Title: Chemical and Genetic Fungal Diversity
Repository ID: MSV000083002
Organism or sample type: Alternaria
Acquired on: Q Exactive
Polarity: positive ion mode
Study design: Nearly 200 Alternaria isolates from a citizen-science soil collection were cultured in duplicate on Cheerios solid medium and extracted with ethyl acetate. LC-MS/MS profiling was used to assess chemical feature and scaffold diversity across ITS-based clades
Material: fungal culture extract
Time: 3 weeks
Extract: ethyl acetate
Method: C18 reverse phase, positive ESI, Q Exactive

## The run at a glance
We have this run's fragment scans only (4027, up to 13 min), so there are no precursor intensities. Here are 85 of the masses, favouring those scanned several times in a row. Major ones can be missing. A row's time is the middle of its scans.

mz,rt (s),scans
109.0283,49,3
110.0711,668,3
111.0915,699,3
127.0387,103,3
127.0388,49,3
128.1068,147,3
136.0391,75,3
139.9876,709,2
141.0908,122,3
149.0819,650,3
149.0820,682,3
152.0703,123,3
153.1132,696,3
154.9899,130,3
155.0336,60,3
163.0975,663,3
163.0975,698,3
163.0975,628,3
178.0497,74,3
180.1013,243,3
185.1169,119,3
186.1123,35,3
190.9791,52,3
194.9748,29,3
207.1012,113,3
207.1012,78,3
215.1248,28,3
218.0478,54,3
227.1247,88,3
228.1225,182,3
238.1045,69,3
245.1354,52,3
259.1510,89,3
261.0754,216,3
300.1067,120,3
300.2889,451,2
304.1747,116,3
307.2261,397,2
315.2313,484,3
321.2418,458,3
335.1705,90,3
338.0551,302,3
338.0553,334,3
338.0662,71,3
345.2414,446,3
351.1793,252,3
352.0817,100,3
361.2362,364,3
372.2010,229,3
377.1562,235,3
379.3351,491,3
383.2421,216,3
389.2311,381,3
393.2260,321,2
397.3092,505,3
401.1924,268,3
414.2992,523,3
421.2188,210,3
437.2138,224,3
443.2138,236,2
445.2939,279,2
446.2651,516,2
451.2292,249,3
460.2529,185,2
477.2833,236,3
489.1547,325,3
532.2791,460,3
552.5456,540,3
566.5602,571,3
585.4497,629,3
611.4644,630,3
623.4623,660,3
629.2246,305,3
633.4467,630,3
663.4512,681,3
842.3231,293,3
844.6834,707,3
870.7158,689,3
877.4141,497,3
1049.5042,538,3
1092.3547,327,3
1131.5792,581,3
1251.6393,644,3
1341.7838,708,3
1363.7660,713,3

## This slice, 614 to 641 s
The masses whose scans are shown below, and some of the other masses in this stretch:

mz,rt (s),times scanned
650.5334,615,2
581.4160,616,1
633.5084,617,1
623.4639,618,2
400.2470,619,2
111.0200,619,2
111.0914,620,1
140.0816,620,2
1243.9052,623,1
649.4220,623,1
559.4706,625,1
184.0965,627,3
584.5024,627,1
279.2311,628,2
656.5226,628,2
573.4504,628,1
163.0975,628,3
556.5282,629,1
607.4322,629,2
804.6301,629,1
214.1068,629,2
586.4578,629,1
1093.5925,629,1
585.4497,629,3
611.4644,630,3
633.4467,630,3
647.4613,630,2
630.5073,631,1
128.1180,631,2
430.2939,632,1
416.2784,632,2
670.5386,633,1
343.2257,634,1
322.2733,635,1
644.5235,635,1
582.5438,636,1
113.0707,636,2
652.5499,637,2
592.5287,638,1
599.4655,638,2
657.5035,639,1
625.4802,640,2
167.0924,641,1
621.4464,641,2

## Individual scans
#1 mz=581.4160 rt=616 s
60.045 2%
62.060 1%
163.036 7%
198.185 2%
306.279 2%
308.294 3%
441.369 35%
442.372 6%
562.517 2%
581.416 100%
Composition C35H58NaO5+; not identified further. Another ion of the same compound would help confirm this.
Peak assignments:
- 163.036 = C7H8NaO3+
- 441.369 = C28H50NaO2+
- 581.416 = precursor

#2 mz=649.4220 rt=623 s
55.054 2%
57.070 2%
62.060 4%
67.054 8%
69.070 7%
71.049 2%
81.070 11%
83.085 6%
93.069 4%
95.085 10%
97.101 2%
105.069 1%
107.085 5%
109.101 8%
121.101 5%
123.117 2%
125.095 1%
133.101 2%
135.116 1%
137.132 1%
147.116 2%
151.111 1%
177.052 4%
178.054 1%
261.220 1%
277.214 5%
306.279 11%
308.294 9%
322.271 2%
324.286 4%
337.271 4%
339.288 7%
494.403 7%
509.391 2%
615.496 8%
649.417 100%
Low-mass fragments fit 151.111 C10H15O+, 147.116 C11H15+, 137.132 C10H17+, 135.116 C10H15+, 133.101 C10H13+, 125.095 C8H13O+, 123.117 C9H15+, 109.101 C8H13+, 107.085 C8H11+, 105.069 C8H9+, 97.101 C7H13+, 95.085 C7H11+, 93.069 C7H9+, 83.085 C6H11+, 81.070 C6H9+, 71.049 C4H7O+, 69.070 C5H9+, 67.054 C5H7+, 62.060 C2H8NO+, 57.070 C4H9+, 55.054 C4H7+. No formula scored well. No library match.

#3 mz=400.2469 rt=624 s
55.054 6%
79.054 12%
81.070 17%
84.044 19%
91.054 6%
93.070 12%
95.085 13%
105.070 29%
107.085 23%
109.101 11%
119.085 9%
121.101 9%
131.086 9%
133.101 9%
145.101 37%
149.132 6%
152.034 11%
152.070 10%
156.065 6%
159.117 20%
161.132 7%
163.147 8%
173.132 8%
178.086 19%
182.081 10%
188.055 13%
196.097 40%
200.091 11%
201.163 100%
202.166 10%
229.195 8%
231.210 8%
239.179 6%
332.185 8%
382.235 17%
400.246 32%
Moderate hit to Altersetin, CC=CC=CC1C=CC2CC(C)CCC2C1(C)C(O)=C1C(=O)C(C(C)O)N=C1O; C24H33NO4 as [M+H]+. The formula is firmer than the structure. Alternative with the same formula: CC=CC=CC1C=CC2CC(C)CCC2C1(C)C(=O)c1c(O)[nH]c(C(C)O)c1O. Class: Organoheterocyclic compounds > Pyrrolines.
Peak assignments:
- 79.054 = C6H7+
- 81.070 = C6H9+
- 84.044 = C4H6NO+
- 91.054 = C7H7+
- 93.070 = C7H9+
- 95.085 = C7H11+
- 105.070 = C8H9+
- 107.085 = C8H11+
- 109.101 = C8H13+
- 119.085 = C9H11+
- 131.086 = C10H11+
- 133.101 = C10H13+
- 145.101 = C11H13+
- 152.034 = C7H6NO3+
- 152.070 = C8H10NO2+
- 156.065 = C7H10NO3+
- 159.117 = C12H15+
- 161.132 = C12H17+
- 163.147 = C12H19+
- 173.132 = C13H17+
- 178.086 = C10H12NO2+
- 182.081 = C9H12NO3+
- 196.097 = C10H14NO3+
- 201.163 = C15H21+
- 332.185 = C19H26NO4+
- 400.246 = precursor

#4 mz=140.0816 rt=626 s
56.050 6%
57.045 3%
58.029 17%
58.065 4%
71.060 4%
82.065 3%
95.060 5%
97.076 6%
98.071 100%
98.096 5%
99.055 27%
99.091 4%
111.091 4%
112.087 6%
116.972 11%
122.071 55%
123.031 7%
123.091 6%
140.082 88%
Composition C6H10N3O+; not identified further.
Peak assignments:
- 56.050 = C3H6N+
- 58.029 = C2H4NO+
- 58.065 = C3H8N+
- 71.060 = C3H7N2+
- 95.060 = C5H7N2+
- 97.076 = C5H9N2+
- 98.071 = C4H8N3+
- 99.055 = C4H7N2O+
- 112.087 = C5H10N3+
- 122.071 = C6H8N3+
- 140.082 = precursor

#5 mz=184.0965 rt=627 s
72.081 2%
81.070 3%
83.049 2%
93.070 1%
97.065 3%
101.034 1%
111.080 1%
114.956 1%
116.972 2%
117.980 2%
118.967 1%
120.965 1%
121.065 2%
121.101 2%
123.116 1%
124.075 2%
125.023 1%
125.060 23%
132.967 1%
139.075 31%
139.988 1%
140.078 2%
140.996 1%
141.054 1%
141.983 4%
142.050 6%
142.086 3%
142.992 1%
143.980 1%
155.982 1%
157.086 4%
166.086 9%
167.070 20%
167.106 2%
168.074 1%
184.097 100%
Composition C9H14NO3+; not identified further.
Candidates for C9H13NO3 [M+H]+, with the chance of each:
- 0.10 3-Aipta, CC(=O)C1=C(O)C(C(C)C)NC1=O
- 0.90 other
Peak assignments:
- 72.081 = C4H10N+
- 81.070 = C6H9+
- 83.049 = C5H7O+
- 97.065 = C6H9O+
- 111.080 = C7H11O+
- 121.065 = C8H9O+
- 124.075 = C7H10NO+
- 125.023 = C6H5O3+
- 125.060 = C7H9O2+
- 139.075 = C8H11O2+
- 141.054 = C7H9O3+
- 142.050 = C6H8NO3+
- 142.086 = C7H12NO2+
- 157.086 = C8H13O3+
- 166.086 = C9H12NO2+
- 167.070 = C9H11O3+
- 184.097 = precursor

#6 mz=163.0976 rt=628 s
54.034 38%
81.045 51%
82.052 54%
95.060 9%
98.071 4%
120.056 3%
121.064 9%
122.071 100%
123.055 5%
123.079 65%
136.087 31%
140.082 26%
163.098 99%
Composition C8H11N4+; not identified further.
Peak assignments:
- 54.034 = C3H4N+
- 81.045 = C4H5N2+
- 95.060 = C5H7N2+
- 98.071 = C4H8N3+
- 122.071 = C6H8N3+
- 123.079 = C6H9N3+•
- 136.087 = C7H10N3+
- 163.098 = precursor

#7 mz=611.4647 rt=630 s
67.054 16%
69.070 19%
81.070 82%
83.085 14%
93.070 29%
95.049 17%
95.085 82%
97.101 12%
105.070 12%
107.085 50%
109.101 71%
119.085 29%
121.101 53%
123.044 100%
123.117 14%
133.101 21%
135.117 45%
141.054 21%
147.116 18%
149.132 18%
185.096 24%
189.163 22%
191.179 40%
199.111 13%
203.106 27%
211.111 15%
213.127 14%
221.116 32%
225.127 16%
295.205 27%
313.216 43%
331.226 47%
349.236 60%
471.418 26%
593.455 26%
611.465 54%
Best ion formula, uncertain: C39H63O5+. Another ion of the same compound would help confirm this.
Peak assignments:
- 67.054 = C5H7+
- 69.070 = C5H9+
- 81.070 = C6H9+
- 83.085 = C6H11+
- 93.070 = C7H9+
- 95.049 = C6H7O+
- 95.085 = C7H11+
- 97.101 = C7H13+
- 105.070 = C8H9+
- 107.085 = C8H11+
- 109.101 = C8H13+
- 119.085 = C9H11+
- 123.044 = C7H7O2+
- 123.117 = C9H15+
- 133.101 = C10H13+
- 135.117 = C10H15+
- 141.054 = C7H9O3+
- 147.116 = C11H15+
- 149.132 = C11H17+
- 185.096 = C13H13O+
- 189.163 = C14H21+
- 191.179 = C14H23+
- 199.111 = C14H15O+
- 203.106 = C13H15O2+
- 211.111 = C15H15O+
- 213.127 = C15H17O+
- 221.116 = C13H17O3+
- 225.127 = C16H17O+
- 295.205 = C21H27O+
- 313.216 = C21H29O2+
- 331.226 = C21H31O3+
- 349.236 = C21H33O4+
- 471.418 = C32H55O2+
- 593.455 = C39H61O4+
- 611.465 = precursor

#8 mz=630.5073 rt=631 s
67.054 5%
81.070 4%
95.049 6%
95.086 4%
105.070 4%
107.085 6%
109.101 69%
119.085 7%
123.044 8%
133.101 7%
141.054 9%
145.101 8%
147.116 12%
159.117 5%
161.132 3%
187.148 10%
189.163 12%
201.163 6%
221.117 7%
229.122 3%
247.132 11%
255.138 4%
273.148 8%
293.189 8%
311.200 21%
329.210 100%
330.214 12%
C39H68NO5+; most likely C39H64O5 as [M+NH4]+. No structure assigned.
Peak assignments:
- 67.054 = C5H7+
- 81.070 = C6H9+
- 95.049 = C6H7O+
- 107.085 = C8H11+
- 109.101 = C8H13+
- 119.085 = C9H11+
- 123.044 = C7H7O2+
- 133.101 = C10H13+
- 141.054 = C7H9O3+
- 145.101 = C11H13+
- 147.116 = C11H15+
- 159.117 = C12H15+
- 187.148 = C14H19+
- 189.163 = C14H21+
- 201.163 = C15H21+
- 221.117 = C13H17O3+
- 247.132 = C15H19O3+
- 255.138 = C17H19O2+
- 273.148 = C17H21O3+
- 293.189 = C21H25O+
- 311.200 = C21H27O2+
- 329.210 = C21H29O3+

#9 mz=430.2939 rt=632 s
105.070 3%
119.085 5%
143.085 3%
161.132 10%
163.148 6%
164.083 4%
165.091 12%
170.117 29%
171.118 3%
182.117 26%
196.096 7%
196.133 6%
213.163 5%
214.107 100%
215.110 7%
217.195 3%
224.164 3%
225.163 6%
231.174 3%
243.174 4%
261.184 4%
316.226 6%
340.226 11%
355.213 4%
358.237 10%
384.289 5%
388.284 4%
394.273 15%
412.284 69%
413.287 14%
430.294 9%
Level 2: C26H39NO4 | [M+H]+ | CCC(C)c1c(O)c(C(=O)C2C3C(C)CC(C)CC3C=CC2C2(C)OC2C)c(O)n1C.
Peak assignments:
- 105.070 = C8H9+
- 119.085 = C9H11+
- 143.085 = C11H11+
- 161.132 = C12H17+
- 163.148 = C12H19+
- 170.117 = C9H16NO2+
- 182.117 = C10H16NO2+
- 196.096 = C10H14NO3+
- 196.133 = C11H18NO2+
- 213.163 = C16H21+
- 214.107 = C10H16NO4+
- 217.195 = C16H25+
- 224.164 = C13H22NO2+
- 225.163 = C17H21+
- 231.174 = C16H23O+
- 243.174 = C17H23O+
- 261.184 = C17H25O2+
- 316.226 = C20H30NO2+
- 340.226 = C22H30NO2+
- 358.237 = C22H32NO3+
- 384.289 = C25H38NO2+
- 388.284 = C24H38NO3+
- 394.273 = C26H36NO2+
- 412.284 = C26H38NO3+
- 430.294 = precursor

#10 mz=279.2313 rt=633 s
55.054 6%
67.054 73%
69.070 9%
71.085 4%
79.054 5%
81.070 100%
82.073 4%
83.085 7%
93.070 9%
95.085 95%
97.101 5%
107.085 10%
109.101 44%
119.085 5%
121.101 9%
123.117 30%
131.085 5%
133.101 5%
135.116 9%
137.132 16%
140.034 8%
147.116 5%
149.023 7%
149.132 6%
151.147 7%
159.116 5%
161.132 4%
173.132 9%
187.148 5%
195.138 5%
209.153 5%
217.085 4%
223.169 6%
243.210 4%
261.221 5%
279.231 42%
Composition C18H31O2+; not identified further. Likely class: Fatty Acyls.
Peak assignments:
- 55.054 = C4H7+
- 67.054 = C5H7+
- 69.070 = C5H9+
- 71.085 = C5H11+
- 79.054 = C6H7+
- 81.070 = C6H9+
- 83.085 = C6H11+
- 93.070 = C7H9+
- 95.085 = C7H11+
- 97.101 = C7H13+
- 107.085 = C8H11+
- 109.101 = C8H13+
- 119.085 = C9H11+
- 123.117 = C9H15+
- 131.085 = C10H11+
- 133.101 = C10H13+
- 135.116 = C10H15+
- 137.132 = C10H17+
- 147.116 = C11H15+
- 149.132 = C11H17+
- 151.147 = C11H19+
- 195.138 = C12H19O2+
- 209.153 = C13H21O2+
- 223.169 = C14H23O2+
- 261.221 = C18H29O+
- 279.231 = precursor

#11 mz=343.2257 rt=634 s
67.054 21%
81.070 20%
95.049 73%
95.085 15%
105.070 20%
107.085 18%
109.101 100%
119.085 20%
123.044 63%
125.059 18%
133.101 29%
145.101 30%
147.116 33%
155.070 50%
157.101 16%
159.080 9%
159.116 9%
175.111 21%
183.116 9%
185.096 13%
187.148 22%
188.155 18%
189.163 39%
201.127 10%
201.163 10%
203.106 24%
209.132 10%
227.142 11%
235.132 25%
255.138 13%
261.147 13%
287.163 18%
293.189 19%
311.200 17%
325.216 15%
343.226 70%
Composition C22H31O3+; not identified further.
Peak assignments:
- 67.054 = C5H7+
- 81.070 = C6H9+
- 95.049 = C6H7O+
- 95.085 = C7H11+
- 105.070 = C8H9+
- 107.085 = C8H11+
- 109.101 = C8H13+
- 119.085 = C9H11+
- 123.044 = C7H7O2+
- 125.059 = C7H9O2+
- 133.101 = C10H13+
- 145.101 = C11H13+
- 147.116 = C11H15+
- 155.070 = C8H11O3+
- 157.101 = C12H13+
- 159.080 = C11H11O+
- 159.116 = C12H15+
- 175.111 = C12H15O+
- 183.116 = C14H15+
- 185.096 = C13H13O+
- 187.148 = C14H19+
- 188.155 = C14H20+•
- 189.163 = C14H21+
- 201.127 = C14H17O+
- 201.163 = C15H21+
- 203.106 = C13H15O2+
- 209.132 = C16H17+
- 227.142 = C16H19O+
- 235.132 = C14H19O3+
- 255.138 = C17H19O2+
- 261.147 = C16H21O3+
- 287.163 = C18H23O3+
- 293.189 = C21H25O+
- 311.200 = C21H27O2+
- 325.216 = C22H29O2+
- 343.226 = precursor

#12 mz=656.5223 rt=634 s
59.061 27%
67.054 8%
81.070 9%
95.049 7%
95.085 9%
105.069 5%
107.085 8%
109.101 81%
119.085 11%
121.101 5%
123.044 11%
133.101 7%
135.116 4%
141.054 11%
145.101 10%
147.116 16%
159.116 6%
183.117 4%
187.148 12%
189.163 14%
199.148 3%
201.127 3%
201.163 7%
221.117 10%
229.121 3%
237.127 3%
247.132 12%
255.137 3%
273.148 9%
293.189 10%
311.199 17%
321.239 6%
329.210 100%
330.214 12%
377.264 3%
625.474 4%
Tentative formulas, best first: C41H70NO5+ 0.78. Top candidate: [M+NH4]+ of C41H66O5. Under C41H70NO5+: assigned product ions: 329.210 C21H29O3+, 311.199 C21H27O2+, 293.189 C21H25O+, 273.148 C17H21O3+, 247.132 C15H19O3+, 221.117 C13H17O3+, 201.163 C15H21+, 189.163 C14H21+, 187.148 C14H19+, 159.116 C12H15+, 147.116 C11H15+, 145.101 C11H13+, 141.054 C7H9O3+, 135.116 C10H15+, 133.101 C10H13+, 123.044 C7H7O2+, 119.085 C9H11+, 109.101 C8H13+, 107.085 C8H11+, 105.069 C8H9+, 95.085 C7H11+, 95.049 C6H7O+, 81.070 C6H9+, 67.054 C5H7+. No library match.

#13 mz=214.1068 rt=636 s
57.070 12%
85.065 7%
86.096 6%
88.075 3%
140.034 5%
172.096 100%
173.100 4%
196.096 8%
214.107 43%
Composition C10H16NO4+; not identified further.
Peak assignments:
- 57.070 = C4H9+
- 85.065 = C5H9O+
- 86.096 = C5H12N+
- 140.034 = C6H6NO3+
- 172.096 = C8H14NO3+
- 196.096 = C10H14NO3+
- 214.107 = precursor

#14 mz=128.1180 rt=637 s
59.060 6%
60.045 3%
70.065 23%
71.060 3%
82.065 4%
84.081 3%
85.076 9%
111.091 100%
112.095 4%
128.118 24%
Level 3: related to the [M+H]+ ion of 1-Methylhistamine, Cn1cnc(CCN)c1, with +H2 (+2.0157 Da). Formula C6H13N3, [M+H]+. The link is tentative.
Peak assignments:
- 70.065 = C4H8N+
- 82.065 = C5H8N+
- 84.081 = C5H10N+
- 111.091 = C6H11N2+
- 128.118 = precursor

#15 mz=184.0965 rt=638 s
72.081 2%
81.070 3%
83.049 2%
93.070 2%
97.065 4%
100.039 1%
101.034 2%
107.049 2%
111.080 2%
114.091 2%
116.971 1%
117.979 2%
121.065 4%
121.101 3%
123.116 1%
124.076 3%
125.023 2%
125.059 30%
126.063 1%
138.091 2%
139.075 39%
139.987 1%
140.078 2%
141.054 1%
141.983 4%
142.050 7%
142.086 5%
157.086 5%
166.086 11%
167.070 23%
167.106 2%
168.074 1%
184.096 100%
C9H14NO3+; most likely C9H13NO3 as [M+H]+. No structure assigned.
Candidates for C9H13NO3 [M+H]+, with the chance of each:
- 0.15 3-Aipta, CC(=O)C1=C(O)C(C(C)C)NC1=O
- 0.85 other
Peak assignments:
- 72.081 = C4H10N+
- 81.070 = C6H9+
- 83.049 = C5H7O+
- 93.070 = C7H9+
- 97.065 = C6H9O+
- 107.049 = C7H7O+
- 111.080 = C7H11O+
- 121.065 = C8H9O+
- 124.076 = C7H10NO+
- 125.023 = C6H5O3+
- 125.059 = C7H9O2+
- 139.075 = C8H11O2+
- 142.050 = C6H8NO3+
- 142.086 = C7H12NO2+
- 157.086 = C8H13O3+
- 166.086 = C9H12NO2+
- 167.070 = C9H11O3+
- 184.096 = precursor

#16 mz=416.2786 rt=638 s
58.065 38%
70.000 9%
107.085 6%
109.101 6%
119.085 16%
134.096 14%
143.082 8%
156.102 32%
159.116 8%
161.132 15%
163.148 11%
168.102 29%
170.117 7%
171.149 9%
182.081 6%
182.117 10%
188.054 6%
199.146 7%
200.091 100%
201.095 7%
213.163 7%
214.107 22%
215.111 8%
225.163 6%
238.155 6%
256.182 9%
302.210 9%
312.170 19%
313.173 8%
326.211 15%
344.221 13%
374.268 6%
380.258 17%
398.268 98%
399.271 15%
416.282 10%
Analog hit: a known compound | CCC(C)c1c(O)c(C(=O)C2C3C(C)CC(C)CC3C=CC2C2(C)OC2C)c(O)n1C | [M+H]+ | delta -14.0157 | -CH2. Formula C25H37NO4, [M+H]+. The link is tentative.
Peak assignments:
- 107.085 = C8H11+
- 109.101 = C8H13+
- 119.085 = C9H11+
- 156.102 = C8H14NO2+
- 159.116 = C12H15+
- 161.132 = C12H17+
- 163.148 = C12H19+
- 168.102 = C9H14NO2+
- 170.117 = C9H16NO2+
- 182.081 = C9H12NO3+
- 182.117 = C10H16NO2+
- 200.091 = C9H14NO4+
- 213.163 = C16H21+
- 214.107 = C10H16NO4+
- 225.163 = C17H21+
- 326.211 = C21H28NO2+
- 344.221 = C21H30NO3+
- 374.268 = C23H36NO3+
- 380.258 = C25H34NO2+
- 398.268 = C25H36NO3+
- 416.282 = precursor

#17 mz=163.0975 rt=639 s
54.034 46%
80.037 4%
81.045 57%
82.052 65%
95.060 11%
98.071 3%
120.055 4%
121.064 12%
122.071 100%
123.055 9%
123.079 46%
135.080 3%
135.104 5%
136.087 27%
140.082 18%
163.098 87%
Composition C8H11N4+; not identified further.
Peak assignments:
- 54.034 = C3H4N+
- 81.045 = C4H5N2+
- 95.060 = C5H7N2+
- 120.055 = C6H6N3+
- 121.064 = C6H7N3+•
- 122.071 = C6H8N3+
- 123.079 = C6H9N3+•
- 136.087 = C7H10N3+
- 163.098 = precursor

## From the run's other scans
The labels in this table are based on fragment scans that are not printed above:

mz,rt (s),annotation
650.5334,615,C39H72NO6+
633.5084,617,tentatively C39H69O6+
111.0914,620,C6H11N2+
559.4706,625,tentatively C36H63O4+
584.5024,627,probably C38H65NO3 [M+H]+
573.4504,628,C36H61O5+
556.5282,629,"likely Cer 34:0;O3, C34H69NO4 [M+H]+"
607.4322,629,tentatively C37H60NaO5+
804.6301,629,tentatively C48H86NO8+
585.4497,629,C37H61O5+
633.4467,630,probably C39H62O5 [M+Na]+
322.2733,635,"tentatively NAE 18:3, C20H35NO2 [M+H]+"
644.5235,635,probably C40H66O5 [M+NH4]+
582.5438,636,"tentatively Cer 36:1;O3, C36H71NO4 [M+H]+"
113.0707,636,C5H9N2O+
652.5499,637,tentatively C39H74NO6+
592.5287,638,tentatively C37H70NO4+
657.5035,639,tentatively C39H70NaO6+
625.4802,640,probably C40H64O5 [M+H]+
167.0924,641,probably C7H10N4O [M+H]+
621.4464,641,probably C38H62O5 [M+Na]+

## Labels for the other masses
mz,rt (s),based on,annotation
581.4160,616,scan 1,probably C35H58NaO5+
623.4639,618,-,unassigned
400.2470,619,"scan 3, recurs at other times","tentatively Altersetin or an isomer, C24H33NO4 [M+H]+ (perhaps background, or a peak's tail)"
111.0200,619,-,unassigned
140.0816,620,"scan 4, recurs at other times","C6H10N3O+ (perhaps background, or a peak's tail)"
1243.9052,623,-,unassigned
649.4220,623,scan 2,unassigned
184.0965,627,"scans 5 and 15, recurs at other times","probably C9H13NO3 [M+H]+ (perhaps background, or a peak's tail)"
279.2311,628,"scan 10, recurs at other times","C18H31O2+ (perhaps background, or a peak's tail)"
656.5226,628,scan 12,unassigned
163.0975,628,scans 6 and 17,C8H11N4+
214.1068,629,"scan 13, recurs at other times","C10H16NO4+ (perhaps background, or a peak's tail)"
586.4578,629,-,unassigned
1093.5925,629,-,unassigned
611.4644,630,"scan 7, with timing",probably [M+H]+ of the molecule that gives 633.4467 (C39H62O5)
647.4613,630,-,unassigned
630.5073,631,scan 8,probably C39H64O5 [M+NH4]+
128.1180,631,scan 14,probably C6H13N3 [M+H]+
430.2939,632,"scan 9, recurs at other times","putatively CCC(C)c1c(O)c(C(=O)C2C3C(C)CC(C)CC3C=CC2C2(C)OC2C)c(O)n1C, C26H39NO4 [M+H]+ (perhaps background, or a peak's tail)"
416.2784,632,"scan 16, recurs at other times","probably C25H37NO4 [M+H]+ (perhaps background, or a peak's tail)"
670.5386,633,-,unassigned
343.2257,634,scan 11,C22H31O3+
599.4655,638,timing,probably [M+H]+ of the molecule that gives 621.4464 (C38H62O5)

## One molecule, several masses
- At 630 s, 2 masses probably come from one molecule, C39H62O5: 633.4467 [M+Na]+ and 611.4644 [M+H]+.
- At 641 s, 2 masses probably come from one molecule, C38H62O5: 621.4464 [M+Na]+ and 599.4655 [M+H]+.